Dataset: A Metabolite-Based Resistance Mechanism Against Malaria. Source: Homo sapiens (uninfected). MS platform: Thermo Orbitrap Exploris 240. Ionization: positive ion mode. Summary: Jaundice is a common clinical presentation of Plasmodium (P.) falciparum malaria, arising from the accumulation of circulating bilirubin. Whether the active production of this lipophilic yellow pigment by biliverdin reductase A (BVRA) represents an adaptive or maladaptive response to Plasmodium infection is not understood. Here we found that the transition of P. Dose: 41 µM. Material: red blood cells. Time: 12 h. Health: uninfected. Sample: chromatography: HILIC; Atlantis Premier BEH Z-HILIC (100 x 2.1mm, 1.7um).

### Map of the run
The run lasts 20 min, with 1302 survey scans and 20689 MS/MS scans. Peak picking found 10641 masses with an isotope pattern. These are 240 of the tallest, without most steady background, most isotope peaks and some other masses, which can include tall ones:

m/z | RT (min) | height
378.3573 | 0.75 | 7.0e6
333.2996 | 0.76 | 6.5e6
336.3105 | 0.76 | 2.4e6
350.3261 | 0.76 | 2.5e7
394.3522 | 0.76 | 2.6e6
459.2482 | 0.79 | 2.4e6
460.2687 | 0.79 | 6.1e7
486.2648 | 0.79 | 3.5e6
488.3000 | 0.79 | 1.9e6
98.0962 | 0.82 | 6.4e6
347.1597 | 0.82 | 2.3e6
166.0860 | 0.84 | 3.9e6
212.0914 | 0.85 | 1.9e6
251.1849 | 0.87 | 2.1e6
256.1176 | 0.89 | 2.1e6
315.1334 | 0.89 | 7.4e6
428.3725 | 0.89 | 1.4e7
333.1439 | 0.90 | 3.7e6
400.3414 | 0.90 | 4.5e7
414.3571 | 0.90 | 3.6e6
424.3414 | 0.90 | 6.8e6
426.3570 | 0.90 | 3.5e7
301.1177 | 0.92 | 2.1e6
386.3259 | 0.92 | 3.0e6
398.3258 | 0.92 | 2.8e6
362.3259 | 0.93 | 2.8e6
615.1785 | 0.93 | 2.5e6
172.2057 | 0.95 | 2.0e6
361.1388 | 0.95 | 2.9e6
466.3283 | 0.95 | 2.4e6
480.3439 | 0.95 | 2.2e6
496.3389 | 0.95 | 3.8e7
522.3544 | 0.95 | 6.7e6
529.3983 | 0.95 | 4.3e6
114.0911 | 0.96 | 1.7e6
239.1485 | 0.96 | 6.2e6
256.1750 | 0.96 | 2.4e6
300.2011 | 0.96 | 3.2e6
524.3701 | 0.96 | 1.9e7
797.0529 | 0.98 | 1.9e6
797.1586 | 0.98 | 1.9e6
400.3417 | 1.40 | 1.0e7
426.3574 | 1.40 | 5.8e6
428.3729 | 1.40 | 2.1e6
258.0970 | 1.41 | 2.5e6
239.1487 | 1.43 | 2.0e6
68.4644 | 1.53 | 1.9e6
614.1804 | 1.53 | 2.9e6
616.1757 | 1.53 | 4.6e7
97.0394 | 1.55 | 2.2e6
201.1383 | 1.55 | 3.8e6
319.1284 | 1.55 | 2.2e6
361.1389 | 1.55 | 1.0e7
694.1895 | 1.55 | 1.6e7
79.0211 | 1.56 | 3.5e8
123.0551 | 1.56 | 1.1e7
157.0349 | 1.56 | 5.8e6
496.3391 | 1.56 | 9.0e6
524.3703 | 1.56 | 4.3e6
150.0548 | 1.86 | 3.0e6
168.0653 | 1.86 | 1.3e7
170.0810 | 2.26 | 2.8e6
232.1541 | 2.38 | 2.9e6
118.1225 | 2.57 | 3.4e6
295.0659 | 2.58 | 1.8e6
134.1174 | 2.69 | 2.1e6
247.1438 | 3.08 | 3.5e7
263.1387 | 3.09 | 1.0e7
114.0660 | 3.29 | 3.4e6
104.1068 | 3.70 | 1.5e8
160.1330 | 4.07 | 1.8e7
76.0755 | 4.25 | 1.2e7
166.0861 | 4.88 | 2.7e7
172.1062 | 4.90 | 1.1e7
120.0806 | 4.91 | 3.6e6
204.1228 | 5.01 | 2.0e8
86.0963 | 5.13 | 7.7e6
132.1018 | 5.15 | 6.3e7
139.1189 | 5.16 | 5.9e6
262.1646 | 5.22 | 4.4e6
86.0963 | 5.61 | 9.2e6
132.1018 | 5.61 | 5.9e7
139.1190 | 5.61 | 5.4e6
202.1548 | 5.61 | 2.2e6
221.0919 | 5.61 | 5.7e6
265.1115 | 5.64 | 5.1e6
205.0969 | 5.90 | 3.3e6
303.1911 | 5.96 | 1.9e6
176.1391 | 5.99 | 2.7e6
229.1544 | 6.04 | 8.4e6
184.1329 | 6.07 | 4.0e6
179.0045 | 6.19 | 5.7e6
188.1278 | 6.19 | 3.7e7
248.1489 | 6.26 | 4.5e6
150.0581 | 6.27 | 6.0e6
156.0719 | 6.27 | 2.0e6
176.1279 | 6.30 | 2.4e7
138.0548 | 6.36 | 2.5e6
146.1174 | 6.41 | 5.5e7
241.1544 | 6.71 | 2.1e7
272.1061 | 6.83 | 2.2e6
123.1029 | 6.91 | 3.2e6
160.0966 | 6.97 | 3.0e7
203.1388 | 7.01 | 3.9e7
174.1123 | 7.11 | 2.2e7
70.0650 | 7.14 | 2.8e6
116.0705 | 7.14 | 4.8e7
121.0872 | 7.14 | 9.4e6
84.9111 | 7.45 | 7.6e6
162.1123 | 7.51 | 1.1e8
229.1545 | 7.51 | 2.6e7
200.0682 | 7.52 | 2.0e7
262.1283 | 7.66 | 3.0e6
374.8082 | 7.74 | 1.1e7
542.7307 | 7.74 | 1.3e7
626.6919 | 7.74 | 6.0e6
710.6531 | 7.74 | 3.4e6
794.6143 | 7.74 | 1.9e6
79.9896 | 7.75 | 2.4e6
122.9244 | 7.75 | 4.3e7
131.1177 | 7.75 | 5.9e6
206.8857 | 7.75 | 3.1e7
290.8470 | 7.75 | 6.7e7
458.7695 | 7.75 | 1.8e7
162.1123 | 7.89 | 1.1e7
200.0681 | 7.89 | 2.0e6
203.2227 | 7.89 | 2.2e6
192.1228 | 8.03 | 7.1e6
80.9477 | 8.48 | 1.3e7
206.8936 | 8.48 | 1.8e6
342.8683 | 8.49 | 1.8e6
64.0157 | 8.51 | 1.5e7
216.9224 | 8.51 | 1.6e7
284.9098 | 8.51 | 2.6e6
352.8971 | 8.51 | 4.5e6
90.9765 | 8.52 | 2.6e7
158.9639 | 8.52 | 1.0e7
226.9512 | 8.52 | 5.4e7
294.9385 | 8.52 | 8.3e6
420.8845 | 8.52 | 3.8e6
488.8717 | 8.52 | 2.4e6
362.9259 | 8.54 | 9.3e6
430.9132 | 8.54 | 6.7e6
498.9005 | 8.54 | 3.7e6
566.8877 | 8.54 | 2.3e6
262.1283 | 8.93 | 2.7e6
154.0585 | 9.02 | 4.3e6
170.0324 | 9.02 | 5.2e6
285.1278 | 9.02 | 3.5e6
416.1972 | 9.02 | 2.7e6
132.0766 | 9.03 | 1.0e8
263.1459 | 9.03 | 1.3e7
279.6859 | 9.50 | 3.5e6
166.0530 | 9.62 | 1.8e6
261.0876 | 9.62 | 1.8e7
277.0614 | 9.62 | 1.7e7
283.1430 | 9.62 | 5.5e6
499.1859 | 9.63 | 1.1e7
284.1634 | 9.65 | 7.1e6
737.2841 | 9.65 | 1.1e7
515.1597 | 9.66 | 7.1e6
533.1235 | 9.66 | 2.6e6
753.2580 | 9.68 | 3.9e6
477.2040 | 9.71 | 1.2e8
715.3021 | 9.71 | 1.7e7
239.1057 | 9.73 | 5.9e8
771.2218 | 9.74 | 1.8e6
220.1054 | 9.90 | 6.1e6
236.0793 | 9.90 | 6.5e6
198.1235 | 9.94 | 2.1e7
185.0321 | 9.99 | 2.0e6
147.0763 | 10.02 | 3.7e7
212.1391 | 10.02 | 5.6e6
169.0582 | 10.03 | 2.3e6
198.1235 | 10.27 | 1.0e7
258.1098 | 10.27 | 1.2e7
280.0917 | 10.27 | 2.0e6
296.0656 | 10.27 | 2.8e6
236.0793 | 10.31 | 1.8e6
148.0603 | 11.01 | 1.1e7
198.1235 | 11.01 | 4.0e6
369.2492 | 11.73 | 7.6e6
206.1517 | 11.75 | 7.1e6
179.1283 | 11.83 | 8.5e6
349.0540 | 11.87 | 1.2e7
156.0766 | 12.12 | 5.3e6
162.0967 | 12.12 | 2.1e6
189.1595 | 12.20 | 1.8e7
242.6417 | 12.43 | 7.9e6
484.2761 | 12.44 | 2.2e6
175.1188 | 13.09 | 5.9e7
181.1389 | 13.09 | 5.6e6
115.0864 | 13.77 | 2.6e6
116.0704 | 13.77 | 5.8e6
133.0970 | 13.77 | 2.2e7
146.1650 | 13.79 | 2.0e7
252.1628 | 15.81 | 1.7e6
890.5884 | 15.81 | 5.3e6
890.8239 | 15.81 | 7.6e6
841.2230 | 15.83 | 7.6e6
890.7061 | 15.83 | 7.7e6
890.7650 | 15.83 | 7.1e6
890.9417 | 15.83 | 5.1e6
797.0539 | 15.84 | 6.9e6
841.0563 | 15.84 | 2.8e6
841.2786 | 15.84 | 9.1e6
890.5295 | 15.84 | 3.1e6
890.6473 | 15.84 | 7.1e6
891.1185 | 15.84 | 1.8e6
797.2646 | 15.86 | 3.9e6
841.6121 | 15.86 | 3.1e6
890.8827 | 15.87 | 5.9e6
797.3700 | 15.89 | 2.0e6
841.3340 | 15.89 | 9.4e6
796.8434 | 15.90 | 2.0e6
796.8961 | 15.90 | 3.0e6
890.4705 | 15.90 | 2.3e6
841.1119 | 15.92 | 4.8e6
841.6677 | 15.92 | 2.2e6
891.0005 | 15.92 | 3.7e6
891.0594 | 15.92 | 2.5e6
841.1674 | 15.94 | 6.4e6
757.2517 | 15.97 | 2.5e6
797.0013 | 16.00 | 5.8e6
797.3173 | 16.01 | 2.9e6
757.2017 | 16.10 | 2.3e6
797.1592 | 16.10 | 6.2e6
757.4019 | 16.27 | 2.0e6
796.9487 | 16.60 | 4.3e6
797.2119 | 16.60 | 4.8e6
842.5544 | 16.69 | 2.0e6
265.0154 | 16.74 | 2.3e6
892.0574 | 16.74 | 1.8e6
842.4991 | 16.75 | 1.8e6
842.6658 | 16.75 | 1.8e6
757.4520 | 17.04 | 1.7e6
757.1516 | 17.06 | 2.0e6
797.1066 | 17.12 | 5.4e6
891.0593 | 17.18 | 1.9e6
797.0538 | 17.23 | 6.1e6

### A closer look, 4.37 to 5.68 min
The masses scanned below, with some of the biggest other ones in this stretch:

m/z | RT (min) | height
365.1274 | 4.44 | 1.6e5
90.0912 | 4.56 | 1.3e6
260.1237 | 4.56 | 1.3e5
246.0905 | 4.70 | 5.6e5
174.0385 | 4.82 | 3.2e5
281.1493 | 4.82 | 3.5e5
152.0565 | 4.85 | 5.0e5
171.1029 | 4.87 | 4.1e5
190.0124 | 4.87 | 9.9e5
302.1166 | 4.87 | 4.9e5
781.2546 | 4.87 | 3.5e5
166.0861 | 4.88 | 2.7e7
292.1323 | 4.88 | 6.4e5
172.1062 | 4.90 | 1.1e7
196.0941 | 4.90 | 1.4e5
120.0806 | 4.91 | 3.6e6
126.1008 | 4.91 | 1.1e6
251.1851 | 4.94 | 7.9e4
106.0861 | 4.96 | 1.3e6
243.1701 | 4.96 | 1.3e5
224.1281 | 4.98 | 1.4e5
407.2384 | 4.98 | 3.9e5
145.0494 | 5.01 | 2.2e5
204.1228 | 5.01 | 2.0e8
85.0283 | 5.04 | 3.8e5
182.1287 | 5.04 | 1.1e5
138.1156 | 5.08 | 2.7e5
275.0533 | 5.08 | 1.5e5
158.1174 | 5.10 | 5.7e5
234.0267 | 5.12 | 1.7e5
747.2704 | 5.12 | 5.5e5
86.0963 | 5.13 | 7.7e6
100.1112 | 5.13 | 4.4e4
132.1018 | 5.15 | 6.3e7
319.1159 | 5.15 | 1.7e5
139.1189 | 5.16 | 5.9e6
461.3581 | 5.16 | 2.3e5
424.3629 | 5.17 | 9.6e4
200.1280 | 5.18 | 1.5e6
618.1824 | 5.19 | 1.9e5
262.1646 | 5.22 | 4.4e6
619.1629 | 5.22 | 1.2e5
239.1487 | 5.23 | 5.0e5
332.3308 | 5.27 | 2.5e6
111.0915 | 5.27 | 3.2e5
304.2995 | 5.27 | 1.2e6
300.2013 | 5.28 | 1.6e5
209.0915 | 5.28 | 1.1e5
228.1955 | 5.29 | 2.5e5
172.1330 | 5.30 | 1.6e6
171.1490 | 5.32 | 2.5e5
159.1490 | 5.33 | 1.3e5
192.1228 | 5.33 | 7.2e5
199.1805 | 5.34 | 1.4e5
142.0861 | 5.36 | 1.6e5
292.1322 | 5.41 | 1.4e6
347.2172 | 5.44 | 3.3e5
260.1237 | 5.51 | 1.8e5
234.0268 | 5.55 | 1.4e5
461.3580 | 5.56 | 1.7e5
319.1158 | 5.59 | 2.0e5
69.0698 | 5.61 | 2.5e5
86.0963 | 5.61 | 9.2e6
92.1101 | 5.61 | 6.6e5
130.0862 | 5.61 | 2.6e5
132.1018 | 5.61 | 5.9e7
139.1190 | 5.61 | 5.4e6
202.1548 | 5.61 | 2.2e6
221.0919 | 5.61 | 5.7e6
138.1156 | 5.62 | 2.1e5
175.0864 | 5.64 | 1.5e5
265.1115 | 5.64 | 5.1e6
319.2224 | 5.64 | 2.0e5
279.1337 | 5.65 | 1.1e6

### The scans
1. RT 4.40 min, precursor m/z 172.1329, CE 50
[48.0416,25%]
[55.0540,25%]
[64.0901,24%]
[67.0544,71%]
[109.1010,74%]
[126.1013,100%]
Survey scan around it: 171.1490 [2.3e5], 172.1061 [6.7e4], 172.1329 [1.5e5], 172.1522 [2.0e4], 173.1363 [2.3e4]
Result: Composition C9H18NO2+; not identified further. Class: Carboxylic acids and derivatives.
Assigned peaks: 109.1010 C8H13+ | 67.0544 C5H7+ | 55.0540 C4H7+

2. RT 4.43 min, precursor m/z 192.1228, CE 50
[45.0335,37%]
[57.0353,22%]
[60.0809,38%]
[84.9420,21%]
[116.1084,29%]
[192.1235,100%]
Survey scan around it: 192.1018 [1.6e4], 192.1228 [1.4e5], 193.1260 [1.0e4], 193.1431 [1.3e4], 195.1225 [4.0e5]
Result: Composition C8H18NO4+; not identified further.
Assigned peaks: 192.1235 C8H18NO4+ precursor | 60.0809 C3H10N+ | 45.0335 C2H5O+

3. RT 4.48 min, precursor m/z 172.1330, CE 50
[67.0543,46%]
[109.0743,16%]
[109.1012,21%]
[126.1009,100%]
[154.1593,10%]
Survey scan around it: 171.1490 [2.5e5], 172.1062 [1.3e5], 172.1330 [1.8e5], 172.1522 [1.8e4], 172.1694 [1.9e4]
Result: Composition C9H18NO2+; not identified further. Some main peaks are unassigned, so the spectrum may be mixed.

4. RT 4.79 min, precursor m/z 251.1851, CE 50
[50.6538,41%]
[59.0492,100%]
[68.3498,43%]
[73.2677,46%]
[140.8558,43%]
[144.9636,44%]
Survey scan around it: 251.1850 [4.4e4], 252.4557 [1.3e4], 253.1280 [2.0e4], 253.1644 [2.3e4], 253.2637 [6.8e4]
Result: Best ion formula, uncertain: C12H27O5+. Some main peaks are unassigned, so the spectrum may be mixed.

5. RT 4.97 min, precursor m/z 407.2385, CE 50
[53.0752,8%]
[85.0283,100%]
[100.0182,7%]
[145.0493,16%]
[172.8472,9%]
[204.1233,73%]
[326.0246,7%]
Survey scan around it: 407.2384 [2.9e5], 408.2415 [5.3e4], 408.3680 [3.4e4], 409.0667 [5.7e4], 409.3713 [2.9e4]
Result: Composition C18H35N2O8+; not identified further.
Assigned peaks: 204.1233 C9H18NO4+ | 145.0493 C6H9O4+ | 85.0283 C4H5O2+

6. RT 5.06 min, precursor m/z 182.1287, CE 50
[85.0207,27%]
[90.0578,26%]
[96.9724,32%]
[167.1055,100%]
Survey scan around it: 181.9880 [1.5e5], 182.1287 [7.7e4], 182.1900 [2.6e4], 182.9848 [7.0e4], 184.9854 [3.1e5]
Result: Best ion formula, uncertain: C9H16N3O+. The spectrum may be mixed.
Assigned peaks: 167.1055 C8H13N3O+•

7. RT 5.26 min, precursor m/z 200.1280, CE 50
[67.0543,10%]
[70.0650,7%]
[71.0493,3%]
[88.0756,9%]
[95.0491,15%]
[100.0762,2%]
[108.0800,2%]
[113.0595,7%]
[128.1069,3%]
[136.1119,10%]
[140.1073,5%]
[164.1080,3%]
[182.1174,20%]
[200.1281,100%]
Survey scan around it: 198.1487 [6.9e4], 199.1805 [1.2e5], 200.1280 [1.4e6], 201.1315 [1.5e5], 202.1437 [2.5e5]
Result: Composition C10H18NO3+; not identified further.
Assigned peaks: 200.1281 C10H18NO3+ precursor | 182.1174 C10H16NO2+ | 140.1073 C8H14NO+ | 136.1119 C9H14N+ | 128.1069 C7H14NO+ | 113.0595 C6H9O2+ | 108.0800 C7H10N+ | 100.0762 C5H10NO+ | 95.0491 C6H7O+ | 88.0756 C4H10NO+ | 71.0493 C4H7O+ | 70.0650 C4H8N+ | 67.0543 C5H7+

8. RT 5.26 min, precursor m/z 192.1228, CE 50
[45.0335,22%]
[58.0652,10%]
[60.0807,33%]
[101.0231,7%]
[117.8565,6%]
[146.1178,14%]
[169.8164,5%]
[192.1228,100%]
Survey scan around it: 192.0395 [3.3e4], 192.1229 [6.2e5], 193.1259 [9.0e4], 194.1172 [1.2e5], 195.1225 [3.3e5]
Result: Composition C8H18NO4+; not identified further.
Assigned peaks: 192.1228 C8H18NO4+ precursor | 146.1178 C7H16NO2+ | 101.0231 C4H5O3+ | 60.0807 C3H10N+ | 58.0652 C3H8N+ | 45.0335 C2H5O+

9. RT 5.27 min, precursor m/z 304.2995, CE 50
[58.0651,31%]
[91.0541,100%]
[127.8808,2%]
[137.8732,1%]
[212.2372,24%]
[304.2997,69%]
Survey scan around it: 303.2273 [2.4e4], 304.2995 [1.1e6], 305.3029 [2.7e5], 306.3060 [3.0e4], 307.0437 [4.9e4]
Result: Benzododecinium, CCCCCCCCCCCC[N+](C)(C)Cc1ccccc1 or a close isomer (C21H38N, [M]+). Class: Benzene and substituted derivatives.
Assigned peaks: 304.2997 C21H38N+ precursor | 212.2372 C14H30N+ | 91.0541 C7H7+ | 58.0651 C3H8N+

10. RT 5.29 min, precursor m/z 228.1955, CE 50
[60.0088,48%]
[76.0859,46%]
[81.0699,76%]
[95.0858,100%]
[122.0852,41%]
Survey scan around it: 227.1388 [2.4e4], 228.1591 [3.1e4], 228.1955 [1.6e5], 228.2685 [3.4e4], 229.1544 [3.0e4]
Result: Composition C13H26NO2+; not identified further.
Assigned peaks: 95.0858 C7H11+ | 81.0699 C6H9+ | 60.0088 CH2NO2+

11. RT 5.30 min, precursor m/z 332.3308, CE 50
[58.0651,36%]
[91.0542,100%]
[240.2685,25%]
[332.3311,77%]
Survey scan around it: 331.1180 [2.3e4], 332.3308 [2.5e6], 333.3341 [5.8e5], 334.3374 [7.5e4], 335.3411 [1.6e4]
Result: Benzyl-dimethyl-tetradecylammonium, CCCCCCCCCCCCCC[N+](C)(C)Cc1ccccc1 or a close isomer (C23H42N, [M]+). Class: Benzene and substituted derivatives.
Assigned peaks: 332.3311 C23H42N+ precursor | 240.2685 C16H34N+ | 91.0542 C7H7+ | 58.0651 C3H8N+

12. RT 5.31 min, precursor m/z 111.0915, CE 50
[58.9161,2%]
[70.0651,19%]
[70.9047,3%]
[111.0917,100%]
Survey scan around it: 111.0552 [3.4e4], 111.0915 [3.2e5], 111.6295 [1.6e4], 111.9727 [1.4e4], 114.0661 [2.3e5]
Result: Composition C6H11N2+; not identified further.
Assigned peaks: 111.0917 C6H11N2+ precursor | 70.0651 C4H8N+

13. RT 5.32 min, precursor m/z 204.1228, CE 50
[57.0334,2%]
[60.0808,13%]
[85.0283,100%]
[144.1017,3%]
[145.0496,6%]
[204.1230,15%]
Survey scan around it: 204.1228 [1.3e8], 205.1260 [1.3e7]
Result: C9H17NO4, seen as [M+H]+. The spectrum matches Acetylcarnitine, C(C)(=O)OC(CC(=O)[O-])C[N+](C)(C)C (MSI level 2). Belongs to Lipids and lipid-like molecules > Fatty Acyls.
Assigned peaks: 204.1230 C9H18NO4+ precursor | 145.0496 C6H9O4+ | 144.1017 C7H14NO2+ | 85.0283 C4H5O2+ acylcarnitine marker | 60.0808 C3H10N+ protonated trimethylamine | 57.0334 C3H5O+

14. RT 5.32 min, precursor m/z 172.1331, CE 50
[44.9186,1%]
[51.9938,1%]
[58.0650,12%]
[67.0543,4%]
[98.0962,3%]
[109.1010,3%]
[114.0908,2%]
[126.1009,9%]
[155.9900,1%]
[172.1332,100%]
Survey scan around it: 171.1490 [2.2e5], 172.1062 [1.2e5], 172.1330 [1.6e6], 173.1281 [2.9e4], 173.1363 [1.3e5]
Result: Composition C9H18NO2+; not identified further.
Assigned peaks: 172.1332 C9H18NO2+ precursor | 114.0908 C6H12NO+ | 109.1010 C8H13+ | 98.0962 C6H12N+ | 67.0543 C5H7+ | 58.0650 C3H8N+

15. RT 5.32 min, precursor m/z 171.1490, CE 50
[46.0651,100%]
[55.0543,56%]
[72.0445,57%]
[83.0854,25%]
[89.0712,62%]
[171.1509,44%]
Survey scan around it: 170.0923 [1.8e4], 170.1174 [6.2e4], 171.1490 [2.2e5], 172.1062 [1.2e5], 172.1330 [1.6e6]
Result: Best structure, with high confidence: 3-Cyclohexyl-1,1-dimethylurea, CN(C)C(=O)NC1CCCCC1 (C9H18N2O, [M+H]+). Class: Organic carbonic acids and derivatives.
Chance of each structure for C9H18N2O [M+H]+: 3-Cyclohexyl-1,1-dimethylurea, CN(C)C(=O)NC1CCCCC1 0.92 | none of these 0.08
Assigned peaks: 171.1509 C9H19N2O+ precursor | 89.0712 C3H9N2O+ | 83.0854 C6H11+ from *C1CCCCC1 | 72.0445 C3H6NO+ | 55.0543 C4H7+ | 46.0651 C2H8N+

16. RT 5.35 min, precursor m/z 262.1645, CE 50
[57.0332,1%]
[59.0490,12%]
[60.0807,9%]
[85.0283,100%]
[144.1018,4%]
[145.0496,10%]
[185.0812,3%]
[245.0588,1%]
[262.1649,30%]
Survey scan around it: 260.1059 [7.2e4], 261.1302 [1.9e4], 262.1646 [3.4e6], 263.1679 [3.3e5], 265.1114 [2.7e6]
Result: Fragments are those of a acylcarnitine. Mass fits CAR 5:0;O, C12H23NO5, as [M+H]+.
Assigned peaks: 262.1649 C12H24NO5+ precursor | 145.0496 C6H9O4+ | 85.0283 C4H5O2+ | 60.0807 C3H10N+ | 59.0490 C3H7O+

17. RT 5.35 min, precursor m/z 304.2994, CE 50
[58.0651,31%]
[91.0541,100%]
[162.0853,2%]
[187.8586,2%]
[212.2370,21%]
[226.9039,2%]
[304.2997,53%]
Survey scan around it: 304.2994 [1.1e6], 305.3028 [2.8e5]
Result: Benzododecinium, CCCCCCCCCCCC[N+](C)(C)Cc1ccccc1 or a close isomer (C21H38N, [M]+). Class: Benzene and substituted derivatives.
Assigned peaks: 304.2997 C21H38N+ precursor | 212.2370 C14H30N+ | 91.0541 C7H7+ | 58.0651 C3H8N+

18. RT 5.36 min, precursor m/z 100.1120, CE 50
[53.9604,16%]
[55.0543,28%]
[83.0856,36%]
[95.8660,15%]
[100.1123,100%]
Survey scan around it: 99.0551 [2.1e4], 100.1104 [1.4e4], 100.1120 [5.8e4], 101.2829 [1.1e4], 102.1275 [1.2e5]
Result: Composition C6H14N+; not identified further.
Assigned peaks: 100.1123 C6H14N+ precursor | 83.0856 C6H11+ | 55.0543 C4H7+

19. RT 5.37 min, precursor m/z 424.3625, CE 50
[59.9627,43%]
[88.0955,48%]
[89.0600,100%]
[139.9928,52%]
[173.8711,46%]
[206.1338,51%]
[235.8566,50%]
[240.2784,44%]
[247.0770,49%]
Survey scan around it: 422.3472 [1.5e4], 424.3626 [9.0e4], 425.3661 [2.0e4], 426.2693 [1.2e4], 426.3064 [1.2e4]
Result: Best ion formula, uncertain: C22H50NO6+. This scan alone may not settle the call. Some main peaks are unassigned, so the spectrum may be mixed.

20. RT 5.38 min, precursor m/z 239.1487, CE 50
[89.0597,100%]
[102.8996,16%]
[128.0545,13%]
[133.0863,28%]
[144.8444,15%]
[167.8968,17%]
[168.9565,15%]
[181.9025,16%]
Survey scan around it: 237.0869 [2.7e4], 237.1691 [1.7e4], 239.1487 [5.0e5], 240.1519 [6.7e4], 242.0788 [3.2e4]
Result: [M+H]+ of C10H22O6; best candidate, uncertain: pentaethylene glycol, OCCOCCOCCOCCOCCO.
Chance of each structure for C10H22O6 [M+H]+: pentaethylene glycol, OCCOCCOCCOCCOCCO 0.57 | none of these 0.43
Assigned peaks: 133.0863 C6H13O3+ | 89.0597 C4H9O2+

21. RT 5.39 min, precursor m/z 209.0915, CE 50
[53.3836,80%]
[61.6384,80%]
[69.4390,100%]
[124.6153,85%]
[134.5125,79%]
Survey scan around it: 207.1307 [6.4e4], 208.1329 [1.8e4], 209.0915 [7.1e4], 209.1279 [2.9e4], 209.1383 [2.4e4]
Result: Best ion formula, uncertain: C10H13N2O3+. This scan alone may not settle the call. Some main peaks are unassigned, so the spectrum may be mixed.

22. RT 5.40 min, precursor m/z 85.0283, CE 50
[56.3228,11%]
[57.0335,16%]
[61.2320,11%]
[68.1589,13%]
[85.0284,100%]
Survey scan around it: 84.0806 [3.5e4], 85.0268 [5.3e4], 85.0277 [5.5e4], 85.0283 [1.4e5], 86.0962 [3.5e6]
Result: Elutes with scan 13, whose fragments include this mass, so it may be a piece formed before the scan. Without that clue: Composition C4H5O2+; not identified further. This scan alone may not settle the call. The spectrum may be mixed.

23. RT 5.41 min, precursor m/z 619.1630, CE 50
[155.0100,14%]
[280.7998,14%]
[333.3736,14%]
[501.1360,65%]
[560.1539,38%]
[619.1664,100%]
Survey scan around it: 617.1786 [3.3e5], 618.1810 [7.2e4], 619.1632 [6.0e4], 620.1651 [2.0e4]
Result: Composition C27H32NaO15+; not identified further.
Assigned peaks: 619.1664 C27H32NaO15+ precursor | 560.1539 C27H28O13+• | 501.1360 C23H26NaO11+

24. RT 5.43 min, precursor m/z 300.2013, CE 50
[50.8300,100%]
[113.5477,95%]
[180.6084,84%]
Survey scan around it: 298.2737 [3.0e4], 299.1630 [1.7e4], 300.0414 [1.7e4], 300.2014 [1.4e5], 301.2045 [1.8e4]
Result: Composition C12H30NO7+; not identified further. This scan alone may not settle the call. Some main peaks are unassigned, so the spectrum may be mixed.

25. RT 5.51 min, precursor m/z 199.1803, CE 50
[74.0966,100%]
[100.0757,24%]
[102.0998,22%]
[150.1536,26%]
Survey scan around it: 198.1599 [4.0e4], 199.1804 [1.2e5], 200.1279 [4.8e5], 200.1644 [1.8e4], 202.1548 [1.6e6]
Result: Ion C11H23N2O+, likely [M+H]+ of C11H22N2O; structure open. Class: Organic carbonic acids and derivatives.
Chance of each structure for C11H22N2O [M+H]+: 3-cyclohexyl-1,1-diethylurea, CCN(CC)C(=O)NC1CCCCC1 0.37 | none of these 0.63
Assigned peaks: 100.0757 C5H10NO+ | 74.0966 C4H12N+

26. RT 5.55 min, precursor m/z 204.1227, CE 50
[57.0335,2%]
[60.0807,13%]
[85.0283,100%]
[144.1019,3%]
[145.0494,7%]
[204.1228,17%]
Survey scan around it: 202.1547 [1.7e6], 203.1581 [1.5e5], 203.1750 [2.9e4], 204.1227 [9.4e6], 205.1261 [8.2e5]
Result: Neutral formula C9H17NO4 ([M+H]+); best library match Acetylcarnitine, SMILES O=C(C)OC(CC(=O)[O-])C[N+](C)(C)C. Belongs to Lipids and lipid-like molecules > Fatty Acyls.
Assigned peaks: 204.1228 C9H18NO4+ precursor | 145.0494 C6H9O4+ | 144.1019 C7H14NO2+ | 85.0283 C4H5O2+ acylcarnitine marker | 60.0807 C3H10N+ protonated trimethylamine | 57.0335 C3H5O+

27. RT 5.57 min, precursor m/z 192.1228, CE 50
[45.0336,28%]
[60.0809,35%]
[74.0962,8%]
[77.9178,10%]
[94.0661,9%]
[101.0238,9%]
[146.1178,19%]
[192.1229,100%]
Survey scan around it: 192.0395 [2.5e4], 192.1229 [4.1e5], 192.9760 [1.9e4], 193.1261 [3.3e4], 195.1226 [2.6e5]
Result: Composition C8H18NO4+; not identified further.
Assigned peaks: 192.1229 C8H18NO4+ precursor | 146.1178 C7H16NO2+ | 101.0238 C4H5O3+ | 74.0962 C4H12N+ | 60.0809 C3H10N+ | 45.0336 C2H5O+

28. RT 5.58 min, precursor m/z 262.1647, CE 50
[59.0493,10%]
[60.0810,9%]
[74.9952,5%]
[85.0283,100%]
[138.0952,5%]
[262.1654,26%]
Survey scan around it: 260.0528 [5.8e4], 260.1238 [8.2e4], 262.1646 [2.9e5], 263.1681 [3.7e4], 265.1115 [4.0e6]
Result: Fragments are those of a acylcarnitine. Mass fits CAR 5:0;O, C12H23NO5, as [M+H]+.
Assigned peaks: 262.1654 C12H24NO5+ precursor | 85.0283 C4H5O2+ | 60.0810 C3H10N+ | 59.0493 C3H7O+

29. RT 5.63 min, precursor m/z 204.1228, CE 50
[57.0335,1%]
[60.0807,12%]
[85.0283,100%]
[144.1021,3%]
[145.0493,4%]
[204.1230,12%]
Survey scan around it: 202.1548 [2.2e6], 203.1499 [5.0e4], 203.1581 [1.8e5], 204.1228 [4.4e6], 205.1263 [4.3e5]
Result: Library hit: Acetylcarnitine; C9H17NO4; [M+H]+; C(=O)([O-])CC(C[N+](C)(C)C)OC(C)=O. Lipid shorthand: CAR 2:0. Compound class: Lipids and lipid-like molecules / Fatty Acyls.
Assigned peaks: 204.1230 C9H18NO4+ precursor | 145.0493 C6H9O4+ | 144.1021 C7H14NO2+ | 85.0283 C4H5O2+ acylcarnitine marker | 60.0807 C3H10N+ protonated trimethylamine | 57.0335 C3H5O+

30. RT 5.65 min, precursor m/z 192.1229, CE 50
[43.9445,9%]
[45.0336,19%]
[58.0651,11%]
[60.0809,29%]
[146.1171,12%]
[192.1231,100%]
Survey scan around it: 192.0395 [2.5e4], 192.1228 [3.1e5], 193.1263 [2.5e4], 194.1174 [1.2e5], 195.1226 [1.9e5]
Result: Composition C8H18NO4+; not identified further.
Assigned peaks: 192.1231 C8H18NO4+ precursor | 146.1171 C7H16NO2+ | 60.0809 C3H10N+ | 58.0651 C3H8N+ | 45.0336 C2H5O+

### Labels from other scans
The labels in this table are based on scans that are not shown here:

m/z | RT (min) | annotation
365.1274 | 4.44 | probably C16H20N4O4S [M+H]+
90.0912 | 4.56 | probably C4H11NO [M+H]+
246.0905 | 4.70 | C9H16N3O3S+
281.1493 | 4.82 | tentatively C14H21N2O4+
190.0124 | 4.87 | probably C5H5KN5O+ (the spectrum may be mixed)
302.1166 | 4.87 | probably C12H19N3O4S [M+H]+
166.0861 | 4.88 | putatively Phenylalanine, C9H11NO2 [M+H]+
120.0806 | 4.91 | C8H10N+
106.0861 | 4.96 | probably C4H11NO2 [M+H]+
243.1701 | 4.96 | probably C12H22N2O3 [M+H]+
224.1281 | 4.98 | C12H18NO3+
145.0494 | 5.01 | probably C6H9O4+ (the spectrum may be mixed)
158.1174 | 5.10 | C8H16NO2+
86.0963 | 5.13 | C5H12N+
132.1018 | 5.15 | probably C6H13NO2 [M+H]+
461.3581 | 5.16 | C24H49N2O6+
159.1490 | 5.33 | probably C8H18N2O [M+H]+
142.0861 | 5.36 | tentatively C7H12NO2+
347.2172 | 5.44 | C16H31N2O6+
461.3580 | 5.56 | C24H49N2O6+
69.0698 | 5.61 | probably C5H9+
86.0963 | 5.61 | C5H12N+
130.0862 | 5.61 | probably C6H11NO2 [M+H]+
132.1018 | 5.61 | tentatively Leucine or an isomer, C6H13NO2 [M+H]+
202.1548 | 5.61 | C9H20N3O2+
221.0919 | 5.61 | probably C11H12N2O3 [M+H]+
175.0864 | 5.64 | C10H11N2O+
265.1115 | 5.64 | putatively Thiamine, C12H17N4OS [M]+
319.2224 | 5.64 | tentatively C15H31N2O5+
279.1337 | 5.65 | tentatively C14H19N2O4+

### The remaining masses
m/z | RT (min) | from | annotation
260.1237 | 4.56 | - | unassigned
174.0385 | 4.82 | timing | probably [M+Na]+ of the molecule that gives 190.0124 (C5H5N5O)
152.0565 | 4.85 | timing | probably [M+H]+ of the molecule that gives 190.0124 (C5H5N5O)
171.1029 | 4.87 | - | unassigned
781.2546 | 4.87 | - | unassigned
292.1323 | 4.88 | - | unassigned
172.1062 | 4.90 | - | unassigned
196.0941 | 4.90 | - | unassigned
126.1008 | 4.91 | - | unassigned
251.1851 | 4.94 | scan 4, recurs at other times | tentatively C12H27O5+ (the spectrum may be mixed) (perhaps background, or a peak's tail)
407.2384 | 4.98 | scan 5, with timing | probably [2M+H]+ of the molecule that gives 204.1228 (putatively Acetylcarnitine)
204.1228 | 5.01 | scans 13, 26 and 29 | putatively Acetylcarnitine, C9H17NO4 [M+H]+
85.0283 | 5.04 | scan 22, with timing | C4H5O2+, probably an in-source fragment of the molecule that gives 204.1228 (putatively Acetylcarnitine)
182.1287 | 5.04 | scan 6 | tentatively C9H16N3O+ (the spectrum may be mixed)
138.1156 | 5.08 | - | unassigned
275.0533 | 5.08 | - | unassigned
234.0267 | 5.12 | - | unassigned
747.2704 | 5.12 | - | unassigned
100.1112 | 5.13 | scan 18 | C6H14N+
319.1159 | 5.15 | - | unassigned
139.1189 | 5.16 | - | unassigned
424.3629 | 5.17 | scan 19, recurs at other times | tentatively C22H50NO6+ (the spectrum may be mixed) (perhaps background, or a peak's tail)
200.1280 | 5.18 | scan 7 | C10H18NO3+
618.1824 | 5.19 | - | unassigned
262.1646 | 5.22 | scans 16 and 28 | CAR 5:0;O, C12H23NO5 [M+H]+
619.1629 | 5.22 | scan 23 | C27H32NaO15+
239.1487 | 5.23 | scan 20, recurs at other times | tentatively pentaethylene glycol, C10H22O6 [M+H]+, usually a lab contaminant (perhaps background, or a peak's tail)
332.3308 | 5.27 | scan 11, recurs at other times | Benzyl-dimethyl-tetradecylammonium or an isomer, C23H42N [M]+, usually a lab contaminant (perhaps background, or a peak's tail)
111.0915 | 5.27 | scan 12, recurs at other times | C6H11N2+ (perhaps background, or a peak's tail)
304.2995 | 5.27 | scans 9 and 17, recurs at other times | Benzododecinium or an isomer, C21H38N [M]+, usually a lab contaminant (perhaps background, or a peak's tail)
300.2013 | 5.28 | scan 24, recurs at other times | probably C12H30NO7+ (the spectrum may be mixed) (perhaps background, or a peak's tail)
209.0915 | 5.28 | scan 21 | tentatively C10H13N2O3+ (the spectrum may be mixed)
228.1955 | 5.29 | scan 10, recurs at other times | C13H26NO2+ (perhaps background, or a peak's tail)
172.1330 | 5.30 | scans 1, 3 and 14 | C9H18NO2+
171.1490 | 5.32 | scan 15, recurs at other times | 3-Cyclohexyl-1,1-dimethylurea, C9H18N2O [M+H]+ (perhaps background, or a peak's tail)
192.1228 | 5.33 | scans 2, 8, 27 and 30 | C8H18NO4+
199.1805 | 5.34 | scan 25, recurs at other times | probably C11H22N2O [M+H]+ (perhaps background, or a peak's tail)
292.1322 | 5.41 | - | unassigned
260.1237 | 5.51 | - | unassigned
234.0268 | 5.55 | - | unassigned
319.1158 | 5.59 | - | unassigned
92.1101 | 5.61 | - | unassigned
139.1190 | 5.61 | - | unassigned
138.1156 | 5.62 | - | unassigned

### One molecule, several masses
- At 4.87 min, 3 masses probably come from one molecule, C5H5N5O: 190.0124 [M+K]+, 152.0565 [M+H]+ and 174.0385 [M+Na]+.
- At 5.01 min, 3 masses probably come from one molecule, putatively Acetylcarnitine (C9H17NO4): 204.1228 [M+H]+, 407.2384 [2M+H]+ and 85.0283 fragment.